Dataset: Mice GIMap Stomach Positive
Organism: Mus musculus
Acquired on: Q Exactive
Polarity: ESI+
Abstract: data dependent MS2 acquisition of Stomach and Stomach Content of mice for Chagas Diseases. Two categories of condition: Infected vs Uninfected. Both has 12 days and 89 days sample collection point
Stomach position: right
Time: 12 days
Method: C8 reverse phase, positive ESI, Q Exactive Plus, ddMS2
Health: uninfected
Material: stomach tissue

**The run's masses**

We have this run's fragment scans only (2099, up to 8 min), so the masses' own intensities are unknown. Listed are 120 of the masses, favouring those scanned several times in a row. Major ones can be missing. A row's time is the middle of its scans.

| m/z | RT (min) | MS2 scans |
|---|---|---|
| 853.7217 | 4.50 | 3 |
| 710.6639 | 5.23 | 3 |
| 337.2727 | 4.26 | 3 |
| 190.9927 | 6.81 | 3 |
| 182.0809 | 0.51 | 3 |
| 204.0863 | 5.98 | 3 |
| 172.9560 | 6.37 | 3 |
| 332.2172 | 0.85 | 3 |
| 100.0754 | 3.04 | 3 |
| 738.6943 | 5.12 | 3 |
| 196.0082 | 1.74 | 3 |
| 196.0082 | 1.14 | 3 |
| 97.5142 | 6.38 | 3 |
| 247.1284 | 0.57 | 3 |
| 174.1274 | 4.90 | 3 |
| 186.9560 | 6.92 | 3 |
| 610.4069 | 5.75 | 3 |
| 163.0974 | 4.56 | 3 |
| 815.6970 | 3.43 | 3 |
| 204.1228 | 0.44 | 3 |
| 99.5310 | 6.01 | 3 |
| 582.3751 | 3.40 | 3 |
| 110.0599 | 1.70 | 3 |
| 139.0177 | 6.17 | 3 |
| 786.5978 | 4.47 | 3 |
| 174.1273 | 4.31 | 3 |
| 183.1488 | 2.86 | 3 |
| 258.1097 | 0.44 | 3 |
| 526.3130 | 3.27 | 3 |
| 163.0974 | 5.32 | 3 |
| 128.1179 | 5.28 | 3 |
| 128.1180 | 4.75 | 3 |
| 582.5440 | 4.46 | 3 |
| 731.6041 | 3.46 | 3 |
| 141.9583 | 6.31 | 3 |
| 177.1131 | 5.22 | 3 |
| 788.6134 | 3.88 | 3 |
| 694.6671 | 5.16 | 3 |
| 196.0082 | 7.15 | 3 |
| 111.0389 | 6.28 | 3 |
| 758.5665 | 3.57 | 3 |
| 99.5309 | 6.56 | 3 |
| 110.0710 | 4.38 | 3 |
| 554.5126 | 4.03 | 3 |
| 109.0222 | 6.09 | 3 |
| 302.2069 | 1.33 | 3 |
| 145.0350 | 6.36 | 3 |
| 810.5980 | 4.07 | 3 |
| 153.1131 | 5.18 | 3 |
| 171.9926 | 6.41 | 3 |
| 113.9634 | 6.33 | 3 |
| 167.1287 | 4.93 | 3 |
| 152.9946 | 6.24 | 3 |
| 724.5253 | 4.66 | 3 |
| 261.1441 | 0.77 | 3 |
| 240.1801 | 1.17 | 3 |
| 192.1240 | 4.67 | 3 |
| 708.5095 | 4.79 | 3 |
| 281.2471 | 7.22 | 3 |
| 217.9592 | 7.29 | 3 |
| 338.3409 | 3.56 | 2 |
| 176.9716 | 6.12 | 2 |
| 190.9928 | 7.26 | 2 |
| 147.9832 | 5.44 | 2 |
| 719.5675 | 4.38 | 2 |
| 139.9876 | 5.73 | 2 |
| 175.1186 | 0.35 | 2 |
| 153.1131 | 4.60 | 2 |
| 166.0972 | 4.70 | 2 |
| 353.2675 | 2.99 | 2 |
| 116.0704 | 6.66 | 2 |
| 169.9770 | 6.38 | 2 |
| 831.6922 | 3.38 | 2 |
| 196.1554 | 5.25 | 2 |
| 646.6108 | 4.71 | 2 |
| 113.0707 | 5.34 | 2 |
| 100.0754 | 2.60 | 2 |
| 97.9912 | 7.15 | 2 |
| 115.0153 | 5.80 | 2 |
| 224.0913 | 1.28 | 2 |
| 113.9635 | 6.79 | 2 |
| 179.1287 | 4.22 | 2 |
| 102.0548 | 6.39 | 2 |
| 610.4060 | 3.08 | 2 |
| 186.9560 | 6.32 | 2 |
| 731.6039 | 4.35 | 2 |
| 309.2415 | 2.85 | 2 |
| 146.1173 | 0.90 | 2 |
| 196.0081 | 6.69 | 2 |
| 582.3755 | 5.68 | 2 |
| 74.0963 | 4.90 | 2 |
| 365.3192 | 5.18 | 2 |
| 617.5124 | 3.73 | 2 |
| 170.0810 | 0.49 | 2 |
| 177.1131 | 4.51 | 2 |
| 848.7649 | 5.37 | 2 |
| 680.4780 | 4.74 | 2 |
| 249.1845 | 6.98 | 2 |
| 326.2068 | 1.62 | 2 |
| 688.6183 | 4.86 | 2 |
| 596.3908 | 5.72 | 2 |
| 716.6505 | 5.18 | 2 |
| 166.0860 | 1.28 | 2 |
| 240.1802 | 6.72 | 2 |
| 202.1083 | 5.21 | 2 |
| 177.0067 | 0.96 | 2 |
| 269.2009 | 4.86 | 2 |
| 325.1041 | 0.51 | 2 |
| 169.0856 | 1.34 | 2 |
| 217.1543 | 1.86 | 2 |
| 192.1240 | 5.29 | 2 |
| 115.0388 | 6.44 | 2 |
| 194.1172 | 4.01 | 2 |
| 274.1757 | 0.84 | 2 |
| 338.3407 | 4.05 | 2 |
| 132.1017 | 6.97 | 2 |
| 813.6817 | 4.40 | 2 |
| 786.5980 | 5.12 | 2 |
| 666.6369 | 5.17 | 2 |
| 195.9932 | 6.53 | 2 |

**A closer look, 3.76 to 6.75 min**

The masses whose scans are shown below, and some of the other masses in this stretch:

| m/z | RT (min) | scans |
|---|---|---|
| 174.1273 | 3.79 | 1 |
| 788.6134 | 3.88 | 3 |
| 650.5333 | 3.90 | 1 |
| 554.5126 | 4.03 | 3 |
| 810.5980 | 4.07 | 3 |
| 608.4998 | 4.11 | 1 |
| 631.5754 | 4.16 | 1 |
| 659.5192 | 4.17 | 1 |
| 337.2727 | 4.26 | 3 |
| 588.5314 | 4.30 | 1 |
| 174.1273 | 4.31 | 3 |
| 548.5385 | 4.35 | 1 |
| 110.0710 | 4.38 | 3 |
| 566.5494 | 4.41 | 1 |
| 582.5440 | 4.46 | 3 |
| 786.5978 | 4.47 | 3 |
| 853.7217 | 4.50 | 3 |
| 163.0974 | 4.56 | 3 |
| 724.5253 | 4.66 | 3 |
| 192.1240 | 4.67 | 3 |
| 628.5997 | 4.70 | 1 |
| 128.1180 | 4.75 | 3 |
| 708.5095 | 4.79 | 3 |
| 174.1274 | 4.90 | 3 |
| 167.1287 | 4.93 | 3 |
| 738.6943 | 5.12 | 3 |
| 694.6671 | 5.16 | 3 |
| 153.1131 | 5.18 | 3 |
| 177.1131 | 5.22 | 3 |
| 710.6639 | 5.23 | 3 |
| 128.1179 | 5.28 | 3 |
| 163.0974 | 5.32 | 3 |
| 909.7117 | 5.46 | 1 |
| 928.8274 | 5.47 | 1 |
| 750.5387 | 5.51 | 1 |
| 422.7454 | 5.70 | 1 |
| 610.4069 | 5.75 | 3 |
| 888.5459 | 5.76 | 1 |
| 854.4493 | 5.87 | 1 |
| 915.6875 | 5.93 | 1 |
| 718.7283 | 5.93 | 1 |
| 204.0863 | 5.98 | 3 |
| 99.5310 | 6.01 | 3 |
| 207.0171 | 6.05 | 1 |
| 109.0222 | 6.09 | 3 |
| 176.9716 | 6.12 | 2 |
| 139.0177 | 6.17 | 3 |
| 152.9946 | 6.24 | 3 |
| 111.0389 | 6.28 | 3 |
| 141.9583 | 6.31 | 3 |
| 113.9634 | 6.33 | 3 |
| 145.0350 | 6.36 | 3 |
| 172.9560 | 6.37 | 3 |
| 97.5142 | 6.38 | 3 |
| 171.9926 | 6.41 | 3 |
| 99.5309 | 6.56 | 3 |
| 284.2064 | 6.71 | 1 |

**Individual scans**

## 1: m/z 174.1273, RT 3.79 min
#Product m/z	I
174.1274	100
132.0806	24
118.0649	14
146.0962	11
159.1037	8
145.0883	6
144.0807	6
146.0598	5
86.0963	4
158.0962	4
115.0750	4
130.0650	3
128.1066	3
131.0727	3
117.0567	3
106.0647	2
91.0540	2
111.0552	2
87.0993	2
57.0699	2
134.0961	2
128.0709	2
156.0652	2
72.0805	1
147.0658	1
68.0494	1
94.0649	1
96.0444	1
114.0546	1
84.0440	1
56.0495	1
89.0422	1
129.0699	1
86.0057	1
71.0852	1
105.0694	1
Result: Fragments: 132.0806 C9H10N+, 118.0649 C8H8N+. [M+H]+ of C12H15N. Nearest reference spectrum 2,2,4-Trimethyl-1,2-dihydroquinoline, c1cccc2c1NC(C)(C)C=C2C; the fit is partial, so an isomer is as likely. Belongs to Quinolines and derivatives.

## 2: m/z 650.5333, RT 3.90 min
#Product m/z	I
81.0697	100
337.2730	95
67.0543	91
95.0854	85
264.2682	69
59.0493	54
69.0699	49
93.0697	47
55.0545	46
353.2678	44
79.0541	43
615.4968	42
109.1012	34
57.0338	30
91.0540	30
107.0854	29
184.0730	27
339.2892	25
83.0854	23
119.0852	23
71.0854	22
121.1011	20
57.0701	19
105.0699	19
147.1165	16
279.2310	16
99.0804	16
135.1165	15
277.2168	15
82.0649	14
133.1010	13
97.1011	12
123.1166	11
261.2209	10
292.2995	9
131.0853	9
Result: Fragment formulas: 337.2730 C21H37O3+, 81.0697 C6H9+, 67.0543 C5H7+. Ion formula C39H72NO6+; adduct and structure open. Likely class: Glycerolipids.

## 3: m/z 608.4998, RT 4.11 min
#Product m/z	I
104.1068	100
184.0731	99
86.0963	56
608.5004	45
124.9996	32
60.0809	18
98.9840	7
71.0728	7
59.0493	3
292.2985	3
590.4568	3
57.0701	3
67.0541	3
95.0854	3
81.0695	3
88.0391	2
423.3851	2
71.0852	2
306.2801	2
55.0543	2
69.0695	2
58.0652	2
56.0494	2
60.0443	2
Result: Peaks explained: 184.0731 C5H15NO4P+, 124.9996 C2H6O4P+, 104.1068 C5H14NO+, 86.0963 C5H12N+. Lipid LPC O-25:0 (C33H70NO6P, [M+H]+); chains and positions are not fixed.

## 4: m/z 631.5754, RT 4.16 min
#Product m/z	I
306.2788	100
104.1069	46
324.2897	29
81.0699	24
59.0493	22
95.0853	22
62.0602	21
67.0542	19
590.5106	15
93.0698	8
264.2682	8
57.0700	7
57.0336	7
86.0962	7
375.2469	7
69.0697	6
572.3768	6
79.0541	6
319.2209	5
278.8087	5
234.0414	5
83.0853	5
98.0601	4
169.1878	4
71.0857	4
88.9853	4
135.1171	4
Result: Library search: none. Tentative formulas, best first: C40H75N2O3+, score 0.52. Under C40H75N2O3+: assigned ions: 324.2897 C20H38NO2+, 306.2788 C20H36NO+, 104.1069 C5H14NO+, 95.0853 C7H11+, 81.0699 C6H9+, 59.0493 C3H7O+.

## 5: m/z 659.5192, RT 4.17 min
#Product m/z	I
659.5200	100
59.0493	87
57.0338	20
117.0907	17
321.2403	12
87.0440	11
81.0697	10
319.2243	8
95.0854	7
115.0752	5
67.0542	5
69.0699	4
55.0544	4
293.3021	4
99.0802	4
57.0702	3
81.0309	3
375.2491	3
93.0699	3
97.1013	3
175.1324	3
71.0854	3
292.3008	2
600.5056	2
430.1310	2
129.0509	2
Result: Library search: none. Tentative formulas, best first: C39H72NaO6+, score 0.08. Small ions: 117.0907 C6H13O2+, 87.0440 C4H7O2+, 81.0697 C6H9+, 59.0493 C3H7O+, 57.0338 C3H5O+.

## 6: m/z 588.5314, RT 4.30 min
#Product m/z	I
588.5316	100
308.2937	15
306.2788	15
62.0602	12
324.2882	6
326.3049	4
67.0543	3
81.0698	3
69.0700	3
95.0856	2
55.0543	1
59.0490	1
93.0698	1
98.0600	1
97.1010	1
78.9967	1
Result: Assigned product ions: 326.3049 C20H40NO2+, 324.2882 C20H38NO2+, 308.2937 C20H38NO+, 306.2788 C20H36NO+, 67.0543 C5H7+, 62.0602 C2H8NO+. Likely formula C38H69NO3 ([M+H]+, ion C38H70NO3+). Likely class: Fatty Acyls.
Ranked candidates for C38H69NO3 [M+H]+: CCCCCC=CCC=CCCCCCCCC(=O)NCCOC(=O)CCCCCCCC=CCCCCCCCC (in silico): 0.19; not listed: 0.81

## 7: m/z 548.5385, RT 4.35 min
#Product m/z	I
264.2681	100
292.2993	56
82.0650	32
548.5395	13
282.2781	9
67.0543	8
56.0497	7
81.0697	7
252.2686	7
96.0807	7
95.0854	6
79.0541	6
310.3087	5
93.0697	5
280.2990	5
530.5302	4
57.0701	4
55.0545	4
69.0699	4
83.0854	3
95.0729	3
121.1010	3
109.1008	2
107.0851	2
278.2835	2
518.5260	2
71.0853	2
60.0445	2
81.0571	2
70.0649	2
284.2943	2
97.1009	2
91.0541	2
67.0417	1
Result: Peaks explained: 292.2993 C20H38N+, 264.2681 C18H34N+. Ion formula C36H70NO2+; adduct and structure open. Likely class: Sphingolipids.

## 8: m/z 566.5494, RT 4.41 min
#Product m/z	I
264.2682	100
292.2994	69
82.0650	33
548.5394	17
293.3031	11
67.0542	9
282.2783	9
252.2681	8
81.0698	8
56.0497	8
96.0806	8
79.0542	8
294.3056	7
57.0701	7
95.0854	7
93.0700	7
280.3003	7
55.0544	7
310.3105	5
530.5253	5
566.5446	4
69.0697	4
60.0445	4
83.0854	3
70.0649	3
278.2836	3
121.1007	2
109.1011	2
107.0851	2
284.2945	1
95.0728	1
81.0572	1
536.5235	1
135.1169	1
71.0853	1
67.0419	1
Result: Level 3: Cer 36:1;O2 | C36H71NO3 | [M+H]+.

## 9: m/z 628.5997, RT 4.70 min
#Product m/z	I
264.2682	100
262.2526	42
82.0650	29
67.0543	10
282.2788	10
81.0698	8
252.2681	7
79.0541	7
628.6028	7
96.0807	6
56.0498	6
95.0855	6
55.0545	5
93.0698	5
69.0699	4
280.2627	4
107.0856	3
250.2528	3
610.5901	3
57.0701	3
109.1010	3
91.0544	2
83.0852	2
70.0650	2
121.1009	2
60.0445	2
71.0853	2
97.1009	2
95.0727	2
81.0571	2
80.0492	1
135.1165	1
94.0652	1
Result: Assigned product ions: 264.2682 C18H34N+, 262.2526 C18H32N+, 82.0650 C5H8N+, 67.0543 C5H7+. Cer 42:3;O2, C42H79NO3, [M+H-H2O]+; ceramide by its class-specific fragments.

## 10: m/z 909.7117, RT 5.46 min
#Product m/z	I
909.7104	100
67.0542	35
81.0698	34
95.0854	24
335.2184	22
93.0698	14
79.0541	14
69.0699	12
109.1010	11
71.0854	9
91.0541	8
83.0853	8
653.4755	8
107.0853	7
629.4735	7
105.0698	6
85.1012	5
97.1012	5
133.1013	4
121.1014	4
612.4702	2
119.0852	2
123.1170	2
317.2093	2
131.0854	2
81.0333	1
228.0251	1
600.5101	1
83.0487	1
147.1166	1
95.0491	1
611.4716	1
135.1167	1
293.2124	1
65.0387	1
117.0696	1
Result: Best ion formula, uncertain: C55H98NaO8+. This ion alone may not settle the call.

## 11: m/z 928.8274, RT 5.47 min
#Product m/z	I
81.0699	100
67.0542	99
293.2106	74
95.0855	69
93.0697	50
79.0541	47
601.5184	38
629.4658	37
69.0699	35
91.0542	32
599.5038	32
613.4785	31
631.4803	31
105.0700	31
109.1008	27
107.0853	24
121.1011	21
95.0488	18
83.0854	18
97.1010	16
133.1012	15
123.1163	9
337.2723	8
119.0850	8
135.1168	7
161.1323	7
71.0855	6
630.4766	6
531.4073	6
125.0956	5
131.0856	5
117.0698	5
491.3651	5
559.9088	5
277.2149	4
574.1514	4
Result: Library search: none. Formula: undetermined. Small ions: 95.0855 C7H11+, 93.0697 C7H9+, 81.0699 C6H9+, 79.0541 C6H7+, 67.0542 C5H7+.

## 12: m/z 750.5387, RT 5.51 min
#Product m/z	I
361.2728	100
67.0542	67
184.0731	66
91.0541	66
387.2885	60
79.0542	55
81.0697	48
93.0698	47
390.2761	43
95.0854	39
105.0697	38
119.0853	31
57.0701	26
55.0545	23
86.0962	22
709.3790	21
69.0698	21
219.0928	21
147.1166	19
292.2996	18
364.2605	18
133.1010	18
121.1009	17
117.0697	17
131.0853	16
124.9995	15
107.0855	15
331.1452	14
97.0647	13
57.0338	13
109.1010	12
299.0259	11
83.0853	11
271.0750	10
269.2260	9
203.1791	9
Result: Assigned product ions: 361.2728 C23H37O3+, 67.0542 C5H7+. Ion formula C43H77NO7P+; adduct and structure open. Likely class: Glycerophospholipids.

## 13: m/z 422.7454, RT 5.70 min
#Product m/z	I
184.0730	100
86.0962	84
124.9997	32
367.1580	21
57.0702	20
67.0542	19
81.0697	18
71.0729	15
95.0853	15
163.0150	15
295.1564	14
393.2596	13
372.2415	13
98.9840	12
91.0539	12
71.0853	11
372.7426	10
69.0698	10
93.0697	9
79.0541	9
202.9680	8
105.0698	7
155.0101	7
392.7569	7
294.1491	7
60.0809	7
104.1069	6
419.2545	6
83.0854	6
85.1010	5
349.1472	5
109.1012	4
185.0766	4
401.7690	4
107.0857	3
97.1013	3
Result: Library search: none. Formula: undetermined. Small ions: 95.0853 C7H11+, 86.0962 C5H12N+, 81.0697 C6H9+, 67.0542 C5H7+, 57.0702 C4H9+.

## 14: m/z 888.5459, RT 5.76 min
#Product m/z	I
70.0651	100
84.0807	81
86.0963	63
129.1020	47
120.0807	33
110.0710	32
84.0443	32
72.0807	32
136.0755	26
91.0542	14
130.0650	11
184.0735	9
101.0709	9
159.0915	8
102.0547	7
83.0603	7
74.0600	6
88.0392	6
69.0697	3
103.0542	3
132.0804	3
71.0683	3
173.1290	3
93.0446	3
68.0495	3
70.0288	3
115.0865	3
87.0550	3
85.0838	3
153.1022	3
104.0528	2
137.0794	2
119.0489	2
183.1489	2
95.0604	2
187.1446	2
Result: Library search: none. Formula: undetermined. Small ions: 129.1020 C6H13N2O+, 120.0807 C8H10N+, 86.0963 C5H12N+, 84.0807 C5H10N+, 70.0651 C4H8N+. Often a marker: 120.0807 (phenylalanine immonium), 84.0807 (lysine or pipecolate immonium), 70.0651 (proline immonium); isomers are possible.

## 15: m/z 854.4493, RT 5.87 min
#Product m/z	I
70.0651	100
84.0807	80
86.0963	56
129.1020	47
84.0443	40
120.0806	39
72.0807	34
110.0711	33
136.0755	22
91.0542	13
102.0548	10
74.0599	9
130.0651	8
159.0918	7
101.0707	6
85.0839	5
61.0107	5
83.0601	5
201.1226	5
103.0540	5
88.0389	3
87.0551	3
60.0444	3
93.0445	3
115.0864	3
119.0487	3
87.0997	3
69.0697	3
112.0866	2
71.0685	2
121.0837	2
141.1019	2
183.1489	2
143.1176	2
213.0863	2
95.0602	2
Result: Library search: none. Formula: undetermined. Small ions: 129.1020 C6H13N2O+, 86.0963 C5H12N+, 84.0807 C5H10N+, 84.0443 C4H6NO+, 70.0651 C4H8N+. Often a marker: 86.0963 (leucine or isoleucine immonium), 84.0807 (lysine or pipecolate immonium), 84.0443 (glutamate or glutamine fragment); isomers are possible.

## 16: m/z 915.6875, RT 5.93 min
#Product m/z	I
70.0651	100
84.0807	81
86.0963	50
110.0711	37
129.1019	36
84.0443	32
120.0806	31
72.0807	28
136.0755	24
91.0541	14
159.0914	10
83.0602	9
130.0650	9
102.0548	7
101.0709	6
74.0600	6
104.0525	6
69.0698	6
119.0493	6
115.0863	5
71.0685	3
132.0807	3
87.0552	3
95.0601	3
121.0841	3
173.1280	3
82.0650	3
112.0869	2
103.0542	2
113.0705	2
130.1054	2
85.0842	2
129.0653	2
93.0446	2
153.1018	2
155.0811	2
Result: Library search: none. Formula: undetermined. Small ions: 129.1019 C6H13N2O+, 110.0711 C5H8N3+, 86.0963 C5H12N+, 84.0807 C5H10N+, 70.0651 C4H8N+. Often a marker: 110.0711 (histidine immonium), 86.0963 (leucine or isoleucine immonium), 84.0807 (lysine or pipecolate immonium); isomers are possible.

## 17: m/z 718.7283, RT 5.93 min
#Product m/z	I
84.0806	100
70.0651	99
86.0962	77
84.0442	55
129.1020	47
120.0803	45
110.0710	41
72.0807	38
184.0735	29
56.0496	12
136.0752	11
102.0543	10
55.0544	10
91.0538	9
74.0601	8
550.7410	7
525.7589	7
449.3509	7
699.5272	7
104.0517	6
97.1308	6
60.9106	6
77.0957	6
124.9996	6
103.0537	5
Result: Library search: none. Formula: undetermined. Small ions: 129.1020 C6H13N2O+, 86.0962 C5H12N+, 84.0806 C5H10N+, 84.0442 C4H6NO+, 70.0651 C4H8N+. Often a marker: 84.0806 (lysine or pipecolate immonium), 84.0442 (glutamate or glutamine fragment), 70.0651 (proline immonium); isomers are possible.

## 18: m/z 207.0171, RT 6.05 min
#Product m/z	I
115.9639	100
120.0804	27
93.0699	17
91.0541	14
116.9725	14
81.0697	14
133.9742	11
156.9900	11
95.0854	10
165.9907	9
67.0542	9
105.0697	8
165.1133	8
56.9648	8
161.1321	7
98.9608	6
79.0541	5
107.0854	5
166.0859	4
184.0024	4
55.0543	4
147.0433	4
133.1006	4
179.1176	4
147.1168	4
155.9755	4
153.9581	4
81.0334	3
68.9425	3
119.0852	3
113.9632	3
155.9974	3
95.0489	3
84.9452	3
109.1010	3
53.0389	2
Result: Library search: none. Formula: undetermined.

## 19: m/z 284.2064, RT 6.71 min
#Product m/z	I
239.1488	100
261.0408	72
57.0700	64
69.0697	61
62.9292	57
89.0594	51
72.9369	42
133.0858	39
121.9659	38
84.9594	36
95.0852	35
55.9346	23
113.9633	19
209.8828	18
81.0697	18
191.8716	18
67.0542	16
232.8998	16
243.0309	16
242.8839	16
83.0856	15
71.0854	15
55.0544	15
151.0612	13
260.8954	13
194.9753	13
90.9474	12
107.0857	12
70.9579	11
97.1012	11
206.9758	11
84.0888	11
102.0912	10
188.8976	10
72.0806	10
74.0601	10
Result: Best ion formula, uncertain: C12H30NO6+. The call may need more than this one scan.

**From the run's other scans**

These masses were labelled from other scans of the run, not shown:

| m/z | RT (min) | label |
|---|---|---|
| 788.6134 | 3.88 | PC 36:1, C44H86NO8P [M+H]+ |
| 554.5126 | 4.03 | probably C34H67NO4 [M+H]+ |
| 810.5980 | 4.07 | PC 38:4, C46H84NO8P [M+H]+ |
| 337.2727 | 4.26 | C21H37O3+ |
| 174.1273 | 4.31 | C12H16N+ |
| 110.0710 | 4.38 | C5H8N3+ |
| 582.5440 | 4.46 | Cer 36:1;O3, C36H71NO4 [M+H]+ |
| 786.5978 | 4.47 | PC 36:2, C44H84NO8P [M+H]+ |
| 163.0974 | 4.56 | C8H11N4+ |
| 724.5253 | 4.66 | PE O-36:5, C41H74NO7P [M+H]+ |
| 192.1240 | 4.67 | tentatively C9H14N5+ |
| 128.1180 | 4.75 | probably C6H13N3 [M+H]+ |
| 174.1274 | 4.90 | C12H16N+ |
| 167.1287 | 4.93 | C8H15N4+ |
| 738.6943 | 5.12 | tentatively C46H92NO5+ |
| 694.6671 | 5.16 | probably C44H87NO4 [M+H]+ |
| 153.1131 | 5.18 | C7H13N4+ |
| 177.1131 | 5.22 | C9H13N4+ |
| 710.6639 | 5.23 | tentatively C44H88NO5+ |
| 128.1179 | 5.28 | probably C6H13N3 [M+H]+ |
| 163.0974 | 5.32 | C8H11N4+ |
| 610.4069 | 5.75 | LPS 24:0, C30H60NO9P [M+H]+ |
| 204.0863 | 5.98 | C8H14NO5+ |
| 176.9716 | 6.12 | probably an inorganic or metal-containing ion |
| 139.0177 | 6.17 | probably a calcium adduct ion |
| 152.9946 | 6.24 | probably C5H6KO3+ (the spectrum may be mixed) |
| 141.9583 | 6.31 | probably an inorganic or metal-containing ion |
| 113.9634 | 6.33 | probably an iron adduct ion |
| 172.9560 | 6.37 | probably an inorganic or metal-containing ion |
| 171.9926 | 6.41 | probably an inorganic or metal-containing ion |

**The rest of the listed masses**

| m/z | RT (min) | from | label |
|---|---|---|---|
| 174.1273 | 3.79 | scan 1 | tentatively 2,2,4-Trimethyl-1,2-dihydroquinoline or an isomer, C12H15N [M+H]+, usually a lab contaminant |
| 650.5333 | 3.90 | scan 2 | C39H72NO6+ |
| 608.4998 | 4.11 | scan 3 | LPC O-25:0, C33H70NO6P [M+H]+ |
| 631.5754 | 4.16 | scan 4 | no label |
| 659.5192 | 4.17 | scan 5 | no label |
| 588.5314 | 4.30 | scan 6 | probably C38H69NO3 [M+H]+ |
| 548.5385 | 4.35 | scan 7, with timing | probably [M+H-H2O]+ of the molecule that gives 566.5494 (Cer 36:1;O2) |
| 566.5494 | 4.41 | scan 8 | Cer 36:1;O2, C36H71NO3 [M+H]+ |
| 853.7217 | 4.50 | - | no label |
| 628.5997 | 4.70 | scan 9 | Cer 42:3;O2, C42H79NO3 [M+H-H2O]+ |
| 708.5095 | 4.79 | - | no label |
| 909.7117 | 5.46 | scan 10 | tentatively C55H98NaO8+ |
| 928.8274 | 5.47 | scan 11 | no label |
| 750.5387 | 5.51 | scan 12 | C43H77NO7P+ |
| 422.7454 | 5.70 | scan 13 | no label |
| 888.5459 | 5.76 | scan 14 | no label |
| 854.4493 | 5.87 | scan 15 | no label |
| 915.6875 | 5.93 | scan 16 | no label |
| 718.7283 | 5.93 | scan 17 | no label |
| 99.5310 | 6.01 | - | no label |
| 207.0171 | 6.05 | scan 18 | no label |
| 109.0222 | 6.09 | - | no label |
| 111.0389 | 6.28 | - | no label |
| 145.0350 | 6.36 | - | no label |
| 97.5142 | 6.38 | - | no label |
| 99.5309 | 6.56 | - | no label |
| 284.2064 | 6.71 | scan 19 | tentatively C12H30NO6+ |

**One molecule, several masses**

- At 4.41 min, 2 masses probably come from one molecule, Cer 36:1;O2 (C36H71NO3): 566.5494 [M+H]+ and 548.5385 [M+H-H2O]+.